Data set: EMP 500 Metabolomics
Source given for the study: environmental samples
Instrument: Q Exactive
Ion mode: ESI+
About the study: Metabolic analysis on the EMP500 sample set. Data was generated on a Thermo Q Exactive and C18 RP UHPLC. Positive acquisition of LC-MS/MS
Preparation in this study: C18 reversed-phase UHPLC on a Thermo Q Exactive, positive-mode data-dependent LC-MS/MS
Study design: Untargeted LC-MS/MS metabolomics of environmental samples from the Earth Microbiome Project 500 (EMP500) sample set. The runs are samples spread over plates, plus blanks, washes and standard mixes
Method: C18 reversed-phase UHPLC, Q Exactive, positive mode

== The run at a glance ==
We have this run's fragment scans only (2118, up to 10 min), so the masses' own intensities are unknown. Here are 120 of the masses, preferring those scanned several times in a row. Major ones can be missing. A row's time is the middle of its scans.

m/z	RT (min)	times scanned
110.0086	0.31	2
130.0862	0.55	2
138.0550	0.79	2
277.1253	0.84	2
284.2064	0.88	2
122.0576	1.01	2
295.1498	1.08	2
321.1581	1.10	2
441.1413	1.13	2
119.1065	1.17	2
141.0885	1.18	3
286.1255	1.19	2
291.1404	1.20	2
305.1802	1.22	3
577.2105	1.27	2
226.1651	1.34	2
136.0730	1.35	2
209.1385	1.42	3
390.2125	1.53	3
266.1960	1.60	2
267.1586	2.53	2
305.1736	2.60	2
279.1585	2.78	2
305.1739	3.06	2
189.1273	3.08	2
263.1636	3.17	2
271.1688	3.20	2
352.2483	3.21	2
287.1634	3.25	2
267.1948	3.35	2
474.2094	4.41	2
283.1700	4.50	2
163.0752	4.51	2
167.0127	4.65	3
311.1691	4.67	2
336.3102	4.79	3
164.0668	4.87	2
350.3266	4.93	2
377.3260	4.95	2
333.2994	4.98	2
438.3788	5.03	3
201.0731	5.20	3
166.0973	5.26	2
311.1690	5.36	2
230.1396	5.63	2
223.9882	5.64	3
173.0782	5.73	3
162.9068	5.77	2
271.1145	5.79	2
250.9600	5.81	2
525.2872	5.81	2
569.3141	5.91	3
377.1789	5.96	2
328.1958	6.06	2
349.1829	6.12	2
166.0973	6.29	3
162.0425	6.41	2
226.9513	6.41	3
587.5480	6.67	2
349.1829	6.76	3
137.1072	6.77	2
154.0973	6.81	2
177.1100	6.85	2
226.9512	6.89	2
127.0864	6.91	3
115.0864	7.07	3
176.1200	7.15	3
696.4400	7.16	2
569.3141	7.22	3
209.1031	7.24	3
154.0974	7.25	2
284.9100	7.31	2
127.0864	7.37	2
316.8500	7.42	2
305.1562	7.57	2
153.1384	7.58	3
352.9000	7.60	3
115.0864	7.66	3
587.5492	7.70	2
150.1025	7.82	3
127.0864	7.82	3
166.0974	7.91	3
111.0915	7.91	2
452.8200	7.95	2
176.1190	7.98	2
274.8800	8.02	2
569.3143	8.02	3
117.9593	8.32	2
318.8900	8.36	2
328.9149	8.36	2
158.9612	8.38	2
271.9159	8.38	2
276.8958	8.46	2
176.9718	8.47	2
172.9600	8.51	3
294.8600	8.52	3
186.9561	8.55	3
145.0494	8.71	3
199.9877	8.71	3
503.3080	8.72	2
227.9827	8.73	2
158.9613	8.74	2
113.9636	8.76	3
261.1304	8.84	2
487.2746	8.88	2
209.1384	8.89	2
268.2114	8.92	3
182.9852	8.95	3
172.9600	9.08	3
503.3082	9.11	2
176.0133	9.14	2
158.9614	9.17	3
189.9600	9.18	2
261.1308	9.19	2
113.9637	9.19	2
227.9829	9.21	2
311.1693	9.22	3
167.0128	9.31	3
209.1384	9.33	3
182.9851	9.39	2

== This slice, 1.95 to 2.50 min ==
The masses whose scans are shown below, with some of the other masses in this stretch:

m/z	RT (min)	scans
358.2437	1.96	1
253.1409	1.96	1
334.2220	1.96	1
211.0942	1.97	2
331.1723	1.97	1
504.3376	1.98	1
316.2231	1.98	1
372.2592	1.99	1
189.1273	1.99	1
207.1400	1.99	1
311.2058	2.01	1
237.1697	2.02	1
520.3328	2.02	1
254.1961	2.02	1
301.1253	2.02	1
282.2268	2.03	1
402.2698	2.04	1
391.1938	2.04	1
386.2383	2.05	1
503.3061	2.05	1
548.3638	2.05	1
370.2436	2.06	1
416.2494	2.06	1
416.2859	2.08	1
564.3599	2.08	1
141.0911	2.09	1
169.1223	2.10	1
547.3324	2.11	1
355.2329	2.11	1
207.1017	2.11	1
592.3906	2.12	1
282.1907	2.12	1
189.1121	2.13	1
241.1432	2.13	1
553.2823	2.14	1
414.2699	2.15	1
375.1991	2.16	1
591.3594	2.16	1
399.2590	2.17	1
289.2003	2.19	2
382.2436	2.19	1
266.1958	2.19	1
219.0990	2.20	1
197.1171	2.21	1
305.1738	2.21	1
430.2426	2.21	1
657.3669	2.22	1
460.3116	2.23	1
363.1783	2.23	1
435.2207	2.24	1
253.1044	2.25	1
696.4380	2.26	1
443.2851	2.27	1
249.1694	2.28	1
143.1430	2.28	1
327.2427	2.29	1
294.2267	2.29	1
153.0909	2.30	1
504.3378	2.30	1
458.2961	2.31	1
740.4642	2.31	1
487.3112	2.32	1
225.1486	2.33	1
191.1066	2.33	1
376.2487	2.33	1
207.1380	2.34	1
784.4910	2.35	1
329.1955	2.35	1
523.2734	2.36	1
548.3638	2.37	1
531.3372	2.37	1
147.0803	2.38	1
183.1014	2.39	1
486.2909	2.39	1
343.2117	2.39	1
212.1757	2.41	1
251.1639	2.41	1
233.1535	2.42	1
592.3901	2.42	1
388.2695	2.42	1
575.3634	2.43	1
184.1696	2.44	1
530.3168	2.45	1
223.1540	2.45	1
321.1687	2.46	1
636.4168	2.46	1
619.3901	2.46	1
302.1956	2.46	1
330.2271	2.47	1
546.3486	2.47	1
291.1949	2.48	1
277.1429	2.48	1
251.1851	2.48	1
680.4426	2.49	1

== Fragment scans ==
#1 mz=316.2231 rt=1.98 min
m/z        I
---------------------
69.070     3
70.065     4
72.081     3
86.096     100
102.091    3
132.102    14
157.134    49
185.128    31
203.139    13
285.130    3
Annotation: Ion C15H30N3O4+, likely [M+H]+ of C15H29N3O4; structure open. Confidence 0.97.
Annotated peaks:
- m/z 86.096 C5H12N+
- m/z 132.102 C6H14NO2+
- m/z 157.134 C8H17N2O+
- m/z 185.128 C9H17N2O2+
- m/z 203.139 C9H19N2O3+
Chance of each structure for C15H29N3O4 [M+H]+:
- Ala-Ile-Ile, CCC(C)C(NC(=O)C(NC(=O)C(C)N)C(C)CC)C(=O)O (8%)
- Ala-Ile-Leu, CCC(C)C(NC(=O)C(C)N)C(=O)NC(CC(C)C)C(=O)O (6%)
- Ala-Leu-Ile, CCC(C)C(NC(=O)C(CC(C)C)NC(=O)C(C)N)C(=O)O (5%)
- Ala-Leu-Leu, CC(C)CC(NC(=O)C(CC(C)C)NC(=O)C(C)N)C(=O)O (3%)
- none of these (78%)

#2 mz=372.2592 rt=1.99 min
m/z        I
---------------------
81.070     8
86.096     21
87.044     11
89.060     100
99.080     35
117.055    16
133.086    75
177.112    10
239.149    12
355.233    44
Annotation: Ion formula C16H38NO8+; adduct and structure open. Confidence 1.00.
Annotated peaks:
- m/z 81.070 C6H9+
- m/z 87.044 C4H7O2+
- m/z 89.060 C4H9O2+
- m/z 99.080 C6H11O+
- m/z 117.055 C5H9O3+
- m/z 133.086 C6H13O3+
- m/z 177.112 C8H17O4+
- m/z 239.149 C10H23O6+
- m/z 355.233 C16H35O8+

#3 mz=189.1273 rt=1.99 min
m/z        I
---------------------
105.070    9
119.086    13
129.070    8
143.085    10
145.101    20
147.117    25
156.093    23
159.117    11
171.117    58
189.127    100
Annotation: Ion formula C13H17O+; adduct and structure open. Confidence 1.00.
Annotated peaks:
- m/z 105.070 C8H9+
- m/z 119.086 C9H11+
- m/z 129.070 C10H9+
- m/z 143.085 C11H11+
- m/z 145.101 C11H13+
- m/z 147.117 C11H15+
- m/z 156.093 C12H12+•
- m/z 159.117 C12H15+
- m/z 171.117 C13H15+
- m/z 189.127 C13H17O+ (precursor)

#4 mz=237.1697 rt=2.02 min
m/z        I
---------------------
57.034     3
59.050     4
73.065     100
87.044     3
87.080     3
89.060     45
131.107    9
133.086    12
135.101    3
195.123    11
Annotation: Ion formula C11H25O5+; adduct and structure open. Confidence 1.00. Likely class: Organooxygen compounds.
Annotated peaks:
- m/z 59.050 C3H7O+
- m/z 73.065 C4H9O+
- m/z 89.060 C4H9O2+
- m/z 131.107 C7H15O2+
- m/z 133.086 C6H13O3+
- m/z 195.123 C8H19O5+

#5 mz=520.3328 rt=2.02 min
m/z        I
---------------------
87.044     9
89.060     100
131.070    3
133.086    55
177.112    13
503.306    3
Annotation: Neutral formula C22H46O12 ([M+NH4]+); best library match undecaethylene glycol, SMILES OCCOCCOCCOCCOCCOCCOCCOCCOCCOCCOCCO. Belongs to Organooxygen compounds.
Annotated peaks:
- m/z 87.044 C4H7O2+
- m/z 89.060 C4H9O2+ (*CCOCCO)
- m/z 131.070 C6H11O3+
- m/z 133.086 C6H13O3+ (*CCOCCOCCO)
- m/z 177.112 C8H17O4+ (*CCOCCOCCOCCO)
- m/z 503.306 C22H47O12+

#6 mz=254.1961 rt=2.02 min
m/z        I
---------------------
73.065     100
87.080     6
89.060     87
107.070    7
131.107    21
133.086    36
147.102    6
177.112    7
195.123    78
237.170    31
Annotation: Likely 2-[2-[2-(2-propoxyethoxy)ethoxy]ethoxy]ethanol, CCCOCCOCCOCCOCCO (C11H24O5, [M+NH4]+). Confidence 0.73. Likely class: Organooxygen compounds.
Annotated peaks:
- m/z 73.065 C4H9O+ (*COCCC)
- m/z 87.080 C5H11O+ (*CCOCCC)
- m/z 89.060 C4H9O2+ (*CCOCCO)
- m/z 107.070 C4H11O3+ (*OCCOCCO)
- m/z 131.107 C7H15O2+ (*CCOCCOCCC)
- m/z 133.086 C6H13O3+ (*CCOCCOCCO)
- m/z 177.112 C8H17O4+ (*CCOCCOCCOCCO)
- m/z 195.123 C8H19O5+ (*OCCOCCOCCOCCO)
- m/z 237.170 C11H25O5+
Chance of each structure for C11H24O5 [M+NH4]+:
- 2-[2-[2-(2-propoxyethoxy)ethoxy]ethoxy]ethanol, CCCOCCOCCOCCOCCO (73%)
- none of these (27%)

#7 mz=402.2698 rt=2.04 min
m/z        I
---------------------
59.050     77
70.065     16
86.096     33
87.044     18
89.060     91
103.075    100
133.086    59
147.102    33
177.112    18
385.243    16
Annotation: Ion formula C17H40NO9+; adduct and structure open. Confidence 1.00. Likely class: Organooxygen compounds.
Annotated peaks:
- m/z 59.050 C3H7O+
- m/z 87.044 C4H7O2+
- m/z 89.060 C4H9O2+
- m/z 103.075 C5H11O2+
- m/z 133.086 C6H13O3+
- m/z 147.102 C7H15O3+
- m/z 177.112 C8H17O4+
- m/z 385.243 C17H37O9+

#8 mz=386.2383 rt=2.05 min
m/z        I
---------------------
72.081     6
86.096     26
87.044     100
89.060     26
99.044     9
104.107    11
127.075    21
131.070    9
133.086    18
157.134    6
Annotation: Ion formula C16H36NO9+; adduct and structure open. Confidence 0.95.
Annotated peaks:
- m/z 87.044 C4H7O2+
- m/z 89.060 C4H9O2+
- m/z 99.044 C5H7O2+
- m/z 127.075 C7H11O2+
- m/z 131.070 C6H11O3+
- m/z 133.086 C6H13O3+

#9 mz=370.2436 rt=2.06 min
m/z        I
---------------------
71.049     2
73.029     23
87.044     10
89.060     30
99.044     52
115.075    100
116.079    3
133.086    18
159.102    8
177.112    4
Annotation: Ion C16H36NO8+, likely [M+NH4]+ of C16H32O8; structure open. Confidence 0.97.
Annotated peaks:
- m/z 73.029 C3H5O2+
- m/z 87.044 C4H7O2+
- m/z 89.060 C4H9O2+
- m/z 99.044 C5H7O2+
- m/z 115.075 C6H11O2+
- m/z 133.086 C6H13O3+
- m/z 159.102 C8H15O3+
- m/z 177.112 C8H17O4+

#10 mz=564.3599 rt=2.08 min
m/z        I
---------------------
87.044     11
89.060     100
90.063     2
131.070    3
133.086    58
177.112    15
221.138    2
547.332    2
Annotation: [M+NH4]+, C24H50O13, OCCOCCOCCOCCOCCOCCOCCOCCOCCOCCOCCOCCO, dodecaethylene glycol [level 2]. (Organic oxygen compounds / Organooxygen compounds).
Annotated peaks:
- m/z 87.044 C4H7O2+
- m/z 89.060 C4H9O2+ (*CCOCCO)
- m/z 131.070 C6H11O3+
- m/z 133.086 C6H13O3+ (*CCOCCOCCO)
- m/z 177.112 C8H17O4+ (*CCOCCOCCOCCO)
- m/z 221.138 C10H21O5+ (*CCOCCOCCOCCOCCO)
- m/z 547.332 C24H51O13+

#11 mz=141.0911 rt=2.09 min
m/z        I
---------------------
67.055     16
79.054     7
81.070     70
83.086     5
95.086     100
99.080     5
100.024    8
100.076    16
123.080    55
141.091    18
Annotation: Ion formula C8H13O2+; adduct and structure open. Confidence 1.00.
Annotated peaks:
- m/z 67.055 C5H7+
- m/z 79.054 C6H7+
- m/z 81.070 C6H9+
- m/z 83.086 C6H11+
- m/z 95.086 C7H11+
- m/z 99.080 C6H11O+
- m/z 123.080 C8H11O+
- m/z 141.091 C8H13O2+ (precursor)

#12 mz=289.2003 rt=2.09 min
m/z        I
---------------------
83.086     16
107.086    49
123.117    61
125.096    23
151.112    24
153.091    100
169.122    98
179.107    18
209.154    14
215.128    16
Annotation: Ion C15H29O5+, likely [M+H]+ of C15H28O5; structure open. Confidence 0.91.
Annotated peaks:
- m/z 83.086 C6H11+
- m/z 107.086 C8H11+
- m/z 123.117 C9H15+
- m/z 125.096 C8H13O+
- m/z 151.112 C10H15O+
- m/z 153.091 C9H13O2+
- m/z 169.122 C10H17O2+
- m/z 209.154 C13H21O2+
- m/z 215.128 C11H19O4+

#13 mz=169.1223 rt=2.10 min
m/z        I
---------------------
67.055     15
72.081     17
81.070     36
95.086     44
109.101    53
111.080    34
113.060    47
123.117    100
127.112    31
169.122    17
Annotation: Ion formula C10H17O2+; adduct and structure open. Confidence 1.00.
Annotated peaks:
- m/z 67.055 C5H7+
- m/z 81.070 C6H9+
- m/z 95.086 C7H11+
- m/z 109.101 C8H13+
- m/z 111.080 C7H11O+
- m/z 113.060 C6H9O2+
- m/z 123.117 C9H15+
- m/z 127.112 C8H15O+
- m/z 169.122 C10H17O2+ (precursor)

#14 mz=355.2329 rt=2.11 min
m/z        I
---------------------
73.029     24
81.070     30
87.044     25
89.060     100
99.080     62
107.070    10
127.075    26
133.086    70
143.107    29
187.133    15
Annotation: Ion C16H35O8+, likely [M+H]+ of C16H34O8; structure open. Confidence 0.96. Likely class: Organooxygen compounds.
Annotated peaks:
- m/z 73.029 C3H5O2+
- m/z 81.070 C6H9+
- m/z 87.044 C4H7O2+
- m/z 89.060 C4H9O2+
- m/z 99.080 C6H11O+
- m/z 107.070 C4H11O3+
- m/z 127.075 C7H11O2+
- m/z 133.086 C6H13O3+
- m/z 143.107 C8H15O2+
- m/z 187.133 C10H19O3+
Chance of each structure for C16H34O8 [M+H]+:
- CCC(CO)(COCCOCCO)COCCOCCOCCO (in silico) (15%)
- none of these (85%)

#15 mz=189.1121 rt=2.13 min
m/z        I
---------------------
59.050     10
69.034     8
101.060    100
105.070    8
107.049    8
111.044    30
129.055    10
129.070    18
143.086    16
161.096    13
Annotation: Ion formula C9H17O4+; adduct and structure open. Possibly formed in the source. Confidence 0.99.
Annotated peaks:
- m/z 59.050 C3H7O+
- m/z 69.034 C4H5O+
- m/z 101.060 C5H9O2+
- m/z 105.070 C8H9+
- m/z 107.049 C7H7O+
- m/z 111.044 C6H7O2+
- m/z 129.055 C6H9O3+

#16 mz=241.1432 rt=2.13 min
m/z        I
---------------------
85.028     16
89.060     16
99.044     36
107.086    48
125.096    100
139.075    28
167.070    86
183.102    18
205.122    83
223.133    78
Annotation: Ion formula C13H21O4+; adduct and structure open. Possibly formed in the source. Confidence 1.00.
Annotated peaks:
- m/z 85.028 C4H5O2+
- m/z 89.060 C4H9O2+
- m/z 99.044 C5H7O2+
- m/z 107.086 C8H11+
- m/z 125.096 C8H13O+
- m/z 139.075 C8H11O2+
- m/z 167.070 C9H11O3+
- m/z 183.102 C10H15O3+
- m/z 205.122 C13H17O2+
- m/z 223.133 C13H19O3+

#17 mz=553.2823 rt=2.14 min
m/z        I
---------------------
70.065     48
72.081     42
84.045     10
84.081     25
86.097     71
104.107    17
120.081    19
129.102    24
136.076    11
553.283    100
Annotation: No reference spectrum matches. Formula: undetermined. Small ions: 136.076 C8H10NO+, 129.102 C6H13N2O+, 120.081 C8H10N+, 104.107 C5H14NO+, 86.097 C5H12N+, 84.081 C5H10N+, 84.045 C4H6NO+, 72.081 C4H10N+, 70.065 C4H8N+. Often a marker: 136.076 (tyrosine immonium), 120.081 (phenylalanine immonium), 104.107 (choline); isomers are possible.

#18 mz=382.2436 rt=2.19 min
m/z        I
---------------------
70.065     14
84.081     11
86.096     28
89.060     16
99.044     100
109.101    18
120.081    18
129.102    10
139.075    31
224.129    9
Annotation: Ion formula probably C18H32N5O4+. A better scan would help confirm this. Confidence 0.70.
Annotated peaks:
- m/z 70.065 C4H8N+
- m/z 84.081 C5H10N+
- m/z 86.096 C5H12N+
- m/z 99.044 C5H7O2+
- m/z 109.101 C8H13+
- m/z 120.081 C8H10N+
- m/z 129.102 C6H13N2O+
- m/z 139.075 C8H11O2+
- m/z 224.129 C12H18NO3+

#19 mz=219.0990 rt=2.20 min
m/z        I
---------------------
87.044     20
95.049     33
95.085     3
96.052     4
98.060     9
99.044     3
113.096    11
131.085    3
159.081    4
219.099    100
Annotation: Likely Loliolide, CC1(C)CC(O)CC2(C)OC(=O)C=C12 (C11H16O3, [M+Na]+). Confidence 0.79. Likely class: Benzofurans. This ion alone may not settle the call.
Annotated peaks:
- m/z 87.044 C4H7O2+
- m/z 95.049 C6H7O+
- m/z 95.085 C7H11+
- m/z 99.044 C5H7O2+
- m/z 113.096 C7H13O+
- m/z 131.085 C10H11+
- m/z 159.081 C11H11O+
- m/z 219.099 C11H16NaO3+ (precursor)

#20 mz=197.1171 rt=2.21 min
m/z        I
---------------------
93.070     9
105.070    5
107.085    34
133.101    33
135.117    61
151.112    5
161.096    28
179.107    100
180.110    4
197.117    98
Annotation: Appears at about the same time as scan 19, and the two masses fit one molecule, C11H16O3, as [M+Na]+ there and [M+H]+ here. [M+H]+, C11H16O3, CC1(C)CC(O)CC2(C)OC(=O)C=C12, Loliolide [level 2].
Annotated peaks:
- m/z 93.070 C7H9+
- m/z 105.070 C8H9+
- m/z 107.085 C8H11+
- m/z 133.101 C10H13+
- m/z 135.117 C10H15+
- m/z 151.112 C10H15O+
- m/z 161.096 C11H13O+
- m/z 179.107 C11H15O2+
- m/z 197.117 C11H17O3+ (precursor)

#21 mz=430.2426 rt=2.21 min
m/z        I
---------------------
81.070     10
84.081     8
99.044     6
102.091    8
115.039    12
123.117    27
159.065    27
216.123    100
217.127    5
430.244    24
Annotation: Likely COC(=O)CCC(=O)OCCN1C(C)(C)CC(OC(=O)CCC(=O)OC)CC1(C)C (C21H35NO8, [M+H]+). Confidence 0.78. Likely class: Carboxylic acids and derivatives.
Annotated peaks:
- m/z 81.070 C6H9+
- m/z 84.081 C5H10N+ tetrahydropyridinium (piperidine type)
- m/z 99.044 C5H7O2+
- m/z 102.091 C5H12NO+
- m/z 115.039 C5H7O3+ (*C(=O)CCC(=O)OC)
- m/z 123.117 C9H15+
- m/z 159.065 C7H11O4+ (*CCOC(=O)CCC(=O)OC)
- m/z 216.123 C10H18NO4+
- m/z 430.244 C21H36NO8+ (precursor)
Chance of each structure for C21H35NO8 [M+H]+:
- COC(=O)CCC(=O)OCCN1C(C)(C)CC(OC(=O)CCC(=O)OC)CC1(C)C (78%)
- none of these (22%)

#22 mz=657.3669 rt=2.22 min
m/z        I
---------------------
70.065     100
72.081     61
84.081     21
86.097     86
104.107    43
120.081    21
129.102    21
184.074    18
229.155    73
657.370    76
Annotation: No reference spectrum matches. Formula: undetermined. Small ions: 129.102 C6H13N2O+, 120.081 C8H10N+, 104.107 C5H14NO+, 86.097 C5H12N+, 84.081 C5H10N+, 72.081 C4H10N+, 70.065 C4H8N+. Often a marker: 120.081 (phenylalanine immonium), 104.107 (choline), 84.081 (lysine or pipecolate immonium); isomers are possible.

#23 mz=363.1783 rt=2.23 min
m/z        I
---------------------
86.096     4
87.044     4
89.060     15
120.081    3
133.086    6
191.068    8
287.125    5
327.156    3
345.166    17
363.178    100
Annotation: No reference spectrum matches. Formula: undetermined. Small ions: 133.086 C6H13O3+, 120.081 C8H10N+, 89.060 C4H9O2+, 87.044 C4H7O2+, 86.096 C5H12N+. Often a marker: 133.086 (polyethylene glycol unit), 120.081 (phenylalanine immonium), 89.060 (polyethylene glycol unit); isomers are possible.

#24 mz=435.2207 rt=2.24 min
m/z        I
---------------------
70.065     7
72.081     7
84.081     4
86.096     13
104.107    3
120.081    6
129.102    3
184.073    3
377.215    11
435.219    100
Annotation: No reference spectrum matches. Tentative formulas, best first: C22H29F2N4O3+, score 0.09. Small ions: 120.081 C8H10N+, 104.107 C5H14NO+, 86.096 C5H12N+, 84.081 C5H10N+, 72.081 C4H10N+, 70.065 C4H8N+. Often a marker: 120.081 (phenylalanine immonium), 104.107 (choline), 84.081 (lysine or pipecolate immonium); isomers are possible.

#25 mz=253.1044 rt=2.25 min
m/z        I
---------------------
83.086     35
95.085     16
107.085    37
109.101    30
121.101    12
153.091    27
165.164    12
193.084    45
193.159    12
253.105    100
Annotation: Ion formula probably C11H18NaO5+. Confidence 0.60.
Annotated peaks:
- m/z 83.086 C6H11+
- m/z 95.085 C7H11+
- m/z 107.085 C8H11+
- m/z 109.101 C8H13+
- m/z 121.101 C9H13+
- m/z 153.091 C9H13O2+
- m/z 193.084 C9H14NaO3+
- m/z 253.105 C11H18NaO5+ (precursor)

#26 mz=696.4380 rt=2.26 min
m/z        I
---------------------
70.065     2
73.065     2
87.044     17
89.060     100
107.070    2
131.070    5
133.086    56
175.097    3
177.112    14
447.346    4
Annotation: Likely HO-PEG15-OH, OCCOCCOCCOCCOCCOCCOCCOCCOCCOCCOCCOCCOCCOCCOCCO (C30H62O16, [M+NH4]+). Confidence 0.89. Likely class: Organooxygen compounds.
Annotated peaks:
- m/z 87.044 C4H7O2+
- m/z 89.060 C4H9O2+ (*CCOCCO)
- m/z 131.070 C6H11O3+
- m/z 133.086 C6H13O3+ (*CCOCCOCCO)
- m/z 177.112 C8H17O4+ (*CCOCCOCCOCCO)
Chance of each structure for C30H62O16 [M+NH4]+:
- HO-PEG15-OH, OCCOCCOCCOCCOCCOCCOCCOCCOCCOCCOCCOCCOCCOCCOCCO (89%)
- none of these (11%)

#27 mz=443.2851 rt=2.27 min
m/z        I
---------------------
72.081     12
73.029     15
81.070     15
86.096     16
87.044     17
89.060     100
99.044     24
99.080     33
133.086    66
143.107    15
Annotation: Ion C21H39N4O6+, likely [M+H]+ of C21H38N4O6; structure open. A better scan would help confirm this. Confidence 0.84.
Annotated peaks:
- m/z 72.081 C4H10N+
- m/z 73.029 C3H5O2+
- m/z 81.070 C6H9+
- m/z 86.096 C5H12N+
- m/z 87.044 C4H7O2+
- m/z 99.044 C5H7O2+
- m/z 99.080 C6H11O+
- m/z 143.107 C8H15O2+

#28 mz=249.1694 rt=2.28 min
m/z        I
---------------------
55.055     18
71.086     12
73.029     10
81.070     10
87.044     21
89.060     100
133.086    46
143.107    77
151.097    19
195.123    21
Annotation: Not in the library, but it fragments like Tetraethyleneglycol monobutyl ether (CCCCOCCOCCOCCOCCO) offset by -2.0157 = -H2. (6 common, 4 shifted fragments) Formula C12H24O5, [M+H]+. The formula is firmer than the structure.
Annotated peaks:
- m/z 55.055 C4H7+
- m/z 81.070 C6H9+
- m/z 87.044 C4H7O2+
- m/z 89.060 C4H9O2+
- m/z 133.086 C6H13O3+
- m/z 143.107 C8H15O2+
- m/z 151.097 C6H15O4+
- m/z 195.123 C8H19O5+

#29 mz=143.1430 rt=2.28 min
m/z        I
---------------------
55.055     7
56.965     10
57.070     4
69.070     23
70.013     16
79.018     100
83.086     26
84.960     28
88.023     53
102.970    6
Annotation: Ion C9H19O+, likely [M+H]+ of C9H18O; structure open. Some main peaks are unassigned, so the spectrum may be mixed.

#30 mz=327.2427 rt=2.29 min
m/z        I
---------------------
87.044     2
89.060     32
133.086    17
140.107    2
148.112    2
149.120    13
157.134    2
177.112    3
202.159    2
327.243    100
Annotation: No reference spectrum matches. Formula: undetermined. Small ions: 157.134 C8H17N2O+, 148.112 C10H14N+, 89.060 C4H9O2+, 87.044 C4H7O2+. Often a marker: 89.060 (polyethylene glycol unit); isomers are possible.

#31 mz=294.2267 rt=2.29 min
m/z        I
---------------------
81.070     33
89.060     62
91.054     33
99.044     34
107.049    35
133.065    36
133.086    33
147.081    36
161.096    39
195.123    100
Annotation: Ion C14H32NO5+, likely [M+NH4]+ of C14H28O5; structure open. Confidence 0.77.
Annotated peaks:
- m/z 81.070 C6H9+
- m/z 89.060 C4H9O2+
- m/z 91.054 C7H7+
- m/z 99.044 C5H7O2+
- m/z 107.049 C7H7O+
- m/z 133.065 C9H9O+
- m/z 133.086 C6H13O3+
- m/z 147.081 C10H11O+
- m/z 161.096 C11H13O+
- m/z 195.123 C8H19O5+
Chance of each structure for C14H28O5 [M+NH4]+:
- 2-[2-[2-(2-cyclohexyloxyethoxy)ethoxy]ethoxy]ethanol, OCCOCCOCCOCCOC1CCCCC1 (34%)
- none of these (66%)

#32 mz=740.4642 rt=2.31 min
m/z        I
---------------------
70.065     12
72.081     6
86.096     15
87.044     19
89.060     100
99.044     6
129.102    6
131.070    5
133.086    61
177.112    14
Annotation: [M+NH4]+ of C32H66O17; best candidate, uncertain: HO-PEG16-OH, OCCOCCOCCOCCOCCOCCOCCOCCOCCOCCOCCOCCOCCOCCOCCOCCO. Confidence 0.65. Likely class: Organooxygen compounds.
Annotated peaks:
- m/z 87.044 C4H7O2+
- m/z 89.060 C4H9O2+
- m/z 99.044 C5H7O2+
- m/z 131.070 C6H11O3+
- m/z 133.086 C6H13O3+
- m/z 177.112 C8H17O4+
Chance of each structure for C32H66O17 [M+NH4]+:
- HO-PEG16-OH, OCCOCCOCCOCCOCCOCCOCCOCCOCCOCCOCCOCCOCCOCCOCCOCCO (65%)
- none of these (35%)

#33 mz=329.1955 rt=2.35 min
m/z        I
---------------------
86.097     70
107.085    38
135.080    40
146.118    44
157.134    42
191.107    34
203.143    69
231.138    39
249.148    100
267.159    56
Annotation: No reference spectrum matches. Formula: undetermined. Small ions: 157.134 C8H17N2O+, 146.118 C7H16NO2+, 135.080 C9H11O+, 107.085 C8H11+, 86.097 C5H12N+. Often a marker: 86.097 (leucine or isoleucine immonium); isomers are possible.

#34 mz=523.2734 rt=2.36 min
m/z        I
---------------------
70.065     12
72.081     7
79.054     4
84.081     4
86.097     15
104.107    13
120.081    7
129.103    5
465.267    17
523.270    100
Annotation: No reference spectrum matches. Formula: undetermined. Small ions: 129.103 C6H13N2O+, 120.081 C8H10N+, 104.107 C5H14NO+, 86.097 C5H12N+, 84.081 C5H10N+, 79.054 C6H7+, 72.081 C4H10N+, 70.065 C4H8N+. Often a marker: 120.081 (phenylalanine immonium), 104.107 (choline), 84.081 (lysine or pipecolate immonium); isomers are possible.

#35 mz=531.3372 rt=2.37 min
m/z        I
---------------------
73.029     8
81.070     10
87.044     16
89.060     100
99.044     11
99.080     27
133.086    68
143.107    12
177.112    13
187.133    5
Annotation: Ion C24H51O12+, likely [M+H]+ of C24H50O12; structure open. Confidence 0.78. Likely class: Organooxygen compounds.
Annotated peaks:
- m/z 73.029 C3H5O2+
- m/z 81.070 C6H9+
- m/z 87.044 C4H7O2+
- m/z 89.060 C4H9O2+
- m/z 99.044 C5H7O2+
- m/z 99.080 C6H11O+
- m/z 133.086 C6H13O3+
- m/z 143.107 C8H15O2+
- m/z 177.112 C8H17O4+
- m/z 187.133 C10H19O3+
Chance of each structure for C24H50O12 [M+H]+:
- CCC(COCCOCCOCCO)(COCCOCCOCCO)COCCOCCOCCO (12%)
- OCCOCCOCCOCCOCCOCCCCC(O)COCCOCCOCCOCCO (in silico) (5%)
- none of these (83%)

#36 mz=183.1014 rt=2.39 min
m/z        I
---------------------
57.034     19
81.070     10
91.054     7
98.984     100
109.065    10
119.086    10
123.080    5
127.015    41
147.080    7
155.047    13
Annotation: Ion formula C10H15O3+; adduct and structure open. Some main peaks are unassigned, so the spectrum may be mixed.

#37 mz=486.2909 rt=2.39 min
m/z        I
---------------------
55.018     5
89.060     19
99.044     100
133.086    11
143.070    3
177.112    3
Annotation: [M+NH4]+ of C21H40O11; best candidate, uncertain: C=CC(=O)OCCOCCOCCOCCOCCOCCOCCOCCOCCO. Confidence 0.66. Likely class: Carboxylic acids and derivatives.
Annotated peaks:
- m/z 55.018 C3H3O+
- m/z 89.060 C4H9O2+
- m/z 99.044 C5H7O2+
- m/z 133.086 C6H13O3+
Chance of each structure for C21H40O11 [M+NH4]+:
- C=CC(=O)OCCOCCOCCOCCOCCOCCOCCOCCOCCO (66%)
- COC=C(C)C(=O)OCCOCCOCCOCCOCCOCCOCCOCCO (6%)
- none of these (28%)

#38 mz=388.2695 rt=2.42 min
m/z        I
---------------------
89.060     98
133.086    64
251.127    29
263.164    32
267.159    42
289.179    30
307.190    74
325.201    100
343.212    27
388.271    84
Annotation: Ion C20H38NO6+, likely [M+NH4]+ of C20H34O6; structure open. A better scan would help confirm this. Confidence 0.79.
Annotated peaks:
- m/z 89.060 C4H9O2+
- m/z 133.086 C6H13O3+
- m/z 289.179 C18H25O3+
- m/z 307.190 C18H27O4+
- m/z 325.201 C18H29O5+
- m/z 343.212 C18H31O6+
- m/z 388.271 C20H38NO6+ (precursor)

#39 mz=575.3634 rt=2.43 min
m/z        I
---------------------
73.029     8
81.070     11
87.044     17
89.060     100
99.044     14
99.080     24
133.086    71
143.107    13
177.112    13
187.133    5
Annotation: Ion C26H55O13+, likely [M+H]+ of C26H54O13; structure open. Confidence 0.79. Likely class: Organooxygen compounds.
Annotated peaks:
- m/z 73.029 C3H5O2+
- m/z 81.070 C6H9+
- m/z 87.044 C4H7O2+
- m/z 89.060 C4H9O2+
- m/z 99.044 C5H7O2+
- m/z 99.080 C6H11O+
- m/z 133.086 C6H13O3+
- m/z 143.107 C8H15O2+
- m/z 177.112 C8H17O4+
- m/z 187.133 C10H19O3+
Chance of each structure for C26H54O13 [M+H]+:
- CCC(CO)(COCCOCCOCCOCCOCCO)COCCOCCOCCOCCOCCO (in silico) (11%)
- none of these (89%)

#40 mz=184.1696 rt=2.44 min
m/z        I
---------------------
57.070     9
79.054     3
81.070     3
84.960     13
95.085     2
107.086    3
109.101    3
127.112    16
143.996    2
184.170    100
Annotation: Ion C11H22NO+, likely [M+H]+ of C11H21NO; structure open. Confidence 0.71.
Annotated peaks:
- m/z 57.070 C4H9+
- m/z 79.054 C6H7+
- m/z 81.070 C6H9+
- m/z 95.085 C7H11+
- m/z 107.086 C8H11+
- m/z 109.101 C8H13+
- m/z 127.112 C8H15O+
- m/z 184.170 C11H22NO+ (precursor)

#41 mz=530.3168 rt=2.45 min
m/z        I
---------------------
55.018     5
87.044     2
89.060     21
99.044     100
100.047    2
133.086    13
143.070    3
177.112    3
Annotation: [M+NH4]+ of C23H44O12; best candidate, uncertain: C=CC(=O)OCCOCCOCCOCCOCCOCCOCCOCCOCCOCCO. Confidence 0.64. Likely class: Carboxylic acids and derivatives.
Annotated peaks:
- m/z 55.018 C3H3O+
- m/z 89.060 C4H9O2+
- m/z 99.044 C5H7O2+
- m/z 133.086 C6H13O3+
Chance of each structure for C23H44O12 [M+NH4]+:
- C=CC(=O)OCCOCCOCCOCCOCCOCCOCCOCCOCCOCCO (64%)
- none of these (36%)

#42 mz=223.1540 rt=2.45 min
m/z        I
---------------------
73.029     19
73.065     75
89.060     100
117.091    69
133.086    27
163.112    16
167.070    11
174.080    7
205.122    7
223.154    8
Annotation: [M+H]+ of C10H22O5; a weak lead is 3,6,9,12-Tetraoxatetradecan-1-ol, CCOCCOCCOCCOCCO or something close to it. Confidence 0.51. Likely class: Organooxygen compounds.
Annotated peaks:
- m/z 73.029 C3H5O2+
- m/z 73.065 C4H9O+
- m/z 89.060 C4H9O2+
- m/z 117.091 C6H13O2+
- m/z 133.086 C6H13O3+
- m/z 223.154 C10H23O5+ (precursor)
Chance of each structure for C10H22O5 [M+H]+:
- 3,6,9,12-Tetraoxatetradecan-1-ol, CCOCCOCCOCCOCCO (45%)
- none of these (55%)

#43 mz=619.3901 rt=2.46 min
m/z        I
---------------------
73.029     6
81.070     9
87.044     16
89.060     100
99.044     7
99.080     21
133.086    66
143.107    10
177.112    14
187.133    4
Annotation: Ion formula probably C28H59O14+. Confidence 0.65.
Annotated peaks:
- m/z 73.029 C3H5O2+
- m/z 81.070 C6H9+
- m/z 87.044 C4H7O2+
- m/z 89.060 C4H9O2+
- m/z 99.044 C5H7O2+
- m/z 99.080 C6H11O+
- m/z 133.086 C6H13O3+
- m/z 143.107 C8H15O2+
- m/z 177.112 C8H17O4+
- m/z 187.133 C10H19O3+

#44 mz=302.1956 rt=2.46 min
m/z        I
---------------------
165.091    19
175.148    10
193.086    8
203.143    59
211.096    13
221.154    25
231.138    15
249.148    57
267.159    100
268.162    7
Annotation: Ion formula C15H28NO5+; adduct and structure open. Confidence 1.00.
Annotated peaks:
- m/z 165.091 C10H13O2+
- m/z 175.148 C13H19+
- m/z 203.143 C14H19O+
- m/z 221.154 C14H21O2+
- m/z 231.138 C15H19O2+
- m/z 249.148 C15H21O3+
- m/z 267.159 C15H23O4+

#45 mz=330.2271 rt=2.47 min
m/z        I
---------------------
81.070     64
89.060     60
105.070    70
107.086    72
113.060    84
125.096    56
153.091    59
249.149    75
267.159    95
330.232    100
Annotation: Ion formula probably C17H32NO5+. Confidence 0.87.
Annotated peaks:
- m/z 81.070 C6H9+
- m/z 105.070 C8H9+
- m/z 107.086 C8H11+
- m/z 113.060 C6H9O2+
- m/z 125.096 C8H13O+
- m/z 153.091 C9H13O2+
- m/z 249.149 C15H21O3+
- m/z 267.159 C15H23O4+

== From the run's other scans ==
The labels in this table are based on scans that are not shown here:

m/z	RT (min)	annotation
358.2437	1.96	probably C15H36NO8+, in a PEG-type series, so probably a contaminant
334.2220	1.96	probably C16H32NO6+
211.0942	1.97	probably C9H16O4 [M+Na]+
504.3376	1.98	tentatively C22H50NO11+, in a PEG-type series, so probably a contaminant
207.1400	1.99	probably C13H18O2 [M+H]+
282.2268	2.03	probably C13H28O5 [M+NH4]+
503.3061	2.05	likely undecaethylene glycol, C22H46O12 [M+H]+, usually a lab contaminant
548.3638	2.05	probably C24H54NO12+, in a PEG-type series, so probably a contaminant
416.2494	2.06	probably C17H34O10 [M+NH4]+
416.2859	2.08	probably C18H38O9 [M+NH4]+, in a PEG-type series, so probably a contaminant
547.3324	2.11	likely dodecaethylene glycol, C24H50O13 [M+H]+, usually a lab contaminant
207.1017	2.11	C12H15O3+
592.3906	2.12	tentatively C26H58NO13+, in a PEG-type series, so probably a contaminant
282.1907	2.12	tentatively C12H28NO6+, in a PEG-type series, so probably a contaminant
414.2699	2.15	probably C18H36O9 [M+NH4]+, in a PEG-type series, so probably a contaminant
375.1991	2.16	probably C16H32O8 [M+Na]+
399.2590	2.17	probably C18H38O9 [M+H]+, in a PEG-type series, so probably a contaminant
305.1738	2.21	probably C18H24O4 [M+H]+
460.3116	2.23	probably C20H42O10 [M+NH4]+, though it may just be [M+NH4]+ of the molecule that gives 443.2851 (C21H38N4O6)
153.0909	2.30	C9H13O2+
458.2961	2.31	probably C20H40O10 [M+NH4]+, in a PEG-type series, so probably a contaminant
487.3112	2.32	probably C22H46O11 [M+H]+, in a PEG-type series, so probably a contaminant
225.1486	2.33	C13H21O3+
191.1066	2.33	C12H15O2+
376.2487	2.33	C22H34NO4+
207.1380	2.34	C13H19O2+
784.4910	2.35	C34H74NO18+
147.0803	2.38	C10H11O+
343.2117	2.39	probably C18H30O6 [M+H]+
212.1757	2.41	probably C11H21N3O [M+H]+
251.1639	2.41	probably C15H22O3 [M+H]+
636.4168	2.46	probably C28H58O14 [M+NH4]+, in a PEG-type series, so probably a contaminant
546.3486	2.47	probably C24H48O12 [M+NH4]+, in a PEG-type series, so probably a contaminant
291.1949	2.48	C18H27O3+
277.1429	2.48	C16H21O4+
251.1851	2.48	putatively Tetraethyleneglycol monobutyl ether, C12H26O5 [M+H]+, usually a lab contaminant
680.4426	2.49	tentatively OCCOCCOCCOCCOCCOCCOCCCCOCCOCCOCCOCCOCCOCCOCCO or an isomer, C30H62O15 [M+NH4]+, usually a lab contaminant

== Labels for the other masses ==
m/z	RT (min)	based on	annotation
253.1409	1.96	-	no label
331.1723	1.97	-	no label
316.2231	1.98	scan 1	probably C15H29N3O4 [M+H]+
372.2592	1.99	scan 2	C16H38NO8+, in a PEG-type series, so probably a contaminant
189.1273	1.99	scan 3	C13H17O+
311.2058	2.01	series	probably a PEG-type polymer or detergent, in a series with steps of C2H4O
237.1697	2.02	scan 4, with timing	probably [M+H]+ of the molecule that gives 254.1961 (C11H24O5), usually a lab contaminant
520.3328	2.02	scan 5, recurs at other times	putatively undecaethylene glycol, C22H46O12 [M+NH4]+, usually a lab contaminant (perhaps background, or a peak's tail)
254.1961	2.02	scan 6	likely 2-[2-[2-(2-propoxyethoxy)ethoxy]ethoxy]ethanol, C11H24O5 [M+NH4]+, usually a lab contaminant
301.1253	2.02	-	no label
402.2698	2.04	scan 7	C17H40NO9+, in a PEG-type series, so probably a contaminant
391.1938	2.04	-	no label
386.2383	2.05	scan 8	C16H36NO9+
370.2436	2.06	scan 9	probably C16H32O8 [M+NH4]+, in a PEG-type series, so probably a contaminant
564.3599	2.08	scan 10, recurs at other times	putatively dodecaethylene glycol, C24H50O13 [M+NH4]+, usually a lab contaminant (perhaps background, or a peak's tail)
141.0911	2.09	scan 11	C8H13O2+
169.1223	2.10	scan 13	C10H17O2+
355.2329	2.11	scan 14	probably C16H34O8 [M+H]+, in a PEG-type series, so probably a contaminant
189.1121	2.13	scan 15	C9H17O4+
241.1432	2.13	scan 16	C13H21O4+
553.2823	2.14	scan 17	no label
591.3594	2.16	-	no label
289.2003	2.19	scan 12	probably C15H28O5 [M+H]+
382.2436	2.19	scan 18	tentatively C18H32N5O4+
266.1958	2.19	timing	probably [M+NH4]+ of the molecule that gives 249.1694 (C12H24O5)
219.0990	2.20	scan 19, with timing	probably [M+Na]+ of the molecule that gives 197.1171 (putatively Loliolide)
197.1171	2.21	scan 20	putatively Loliolide, C11H16O3 [M+H]+
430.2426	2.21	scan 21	likely COC(=O)CCC(=O)OCCN1C(C)(C)CC(OC(=O)CCC(=O)OC)CC1(C)C, C21H35NO8 [M+H]+, usually a lab contaminant
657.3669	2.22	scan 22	no label
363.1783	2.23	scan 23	no label
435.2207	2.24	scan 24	no label
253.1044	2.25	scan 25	tentatively C11H18NaO5+
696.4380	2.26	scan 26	likely HO-PEG15-OH, C30H62O16 [M+NH4]+, usually a lab contaminant
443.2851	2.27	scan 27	probably C21H38N4O6 [M+H]+
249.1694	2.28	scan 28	probably C12H24O5 [M+H]+
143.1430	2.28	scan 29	probably C9H18O [M+H]+ (the spectrum may be mixed)
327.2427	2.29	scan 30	no label
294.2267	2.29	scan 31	probably C14H28O5 [M+NH4]+
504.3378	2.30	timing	probably [M+NH4]+ of the molecule that gives 487.3112 (C22H46O11), in a PEG-type series, so probably a contaminant
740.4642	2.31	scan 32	tentatively HO-PEG16-OH, C32H66O17 [M+NH4]+, usually a lab contaminant
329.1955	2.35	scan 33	no label
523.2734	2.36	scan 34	no label
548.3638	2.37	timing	probably [M+NH4]+ of the molecule that gives 531.3372 (C24H50O12), in a PEG-type series, so probably a contaminant
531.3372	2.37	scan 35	probably C24H50O12 [M+H]+, in a PEG-type series, so probably a contaminant
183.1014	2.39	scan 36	probably C10H15O3+ (the spectrum may be mixed)
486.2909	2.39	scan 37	tentatively C=CC(=O)OCCOCCOCCOCCOCCOCCOCCOCCOCCO, C21H40O11 [M+NH4]+, usually a lab contaminant
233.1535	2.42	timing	probably [M+H-H2O]+ of the molecule that gives 251.1639 (C15H22O3)
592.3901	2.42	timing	probably [M+NH4]+ of the molecule that gives 575.3634 (C26H54O13), in a PEG-type series, so probably a contaminant
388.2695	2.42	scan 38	probably C20H34O6 [M+NH4]+
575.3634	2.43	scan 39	probably C26H54O13 [M+H]+, in a PEG-type series, so probably a contaminant
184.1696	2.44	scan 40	probably C11H21NO [M+H]+
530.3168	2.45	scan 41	tentatively C=CC(=O)OCCOCCOCCOCCOCCOCCOCCOCCOCCOCCO, C23H44O12 [M+NH4]+, usually a lab contaminant
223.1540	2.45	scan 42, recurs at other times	tentatively 3,6,9,12-Tetraoxatetradecan-1-ol or an isomer, C10H22O5 [M+H]+, usually a lab contaminant (perhaps background, or a peak's tail)
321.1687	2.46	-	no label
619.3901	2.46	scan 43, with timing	probably [M+H]+ of the molecule that gives 636.4168 (C28H58O14), in a PEG-type series, so probably a contaminant
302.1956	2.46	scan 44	C15H28NO5+
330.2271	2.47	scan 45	tentatively C17H32NO5+

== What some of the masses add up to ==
- At 2.02 min, 2 masses probably come from one molecule, likely 2-[2-[2-(2-propoxyethoxy)ethoxy]ethoxy]ethanol (C11H24O5), usually a lab contaminant: 254.1961 [M+NH4]+ and 237.1697 [M+H]+.
- At 2.21 min, 2 masses probably come from one molecule, putatively Loliolide (C11H16O3): 197.1171 [M+H]+ and 219.0990 [M+Na]+.
- At 2.28 min, 2 masses probably come from one molecule, C12H24O5: 249.1694 [M+H]+ and 266.1958 [M+NH4]+.
- At 2.32 min, 2 masses probably come from one molecule, C22H46O11, in a PEG-type series, so probably a contaminant: 487.3112 [M+H]+ and 504.3378 [M+NH4]+.
- At 2.37 min, 2 masses probably come from one molecule, C24H50O12, in a PEG-type series, so probably a contaminant: 531.3372 [M+H]+ and 548.3638 [M+NH4]+.
- At 2.41 min, 2 masses probably come from one molecule, C15H22O3: 251.1639 [M+H]+ and 233.1535 [M+H-H2O]+.
- At 2.43 min, 2 masses probably come from one molecule, C26H54O13, in a PEG-type series, so probably a contaminant: 575.3634 [M+H]+ and 592.3901 [M+NH4]+.
- At 2.46 min, 2 masses probably come from one molecule, C28H58O14, in a PEG-type series, so probably a contaminant: 636.4168 [M+NH4]+ and 619.3901 [M+H]+.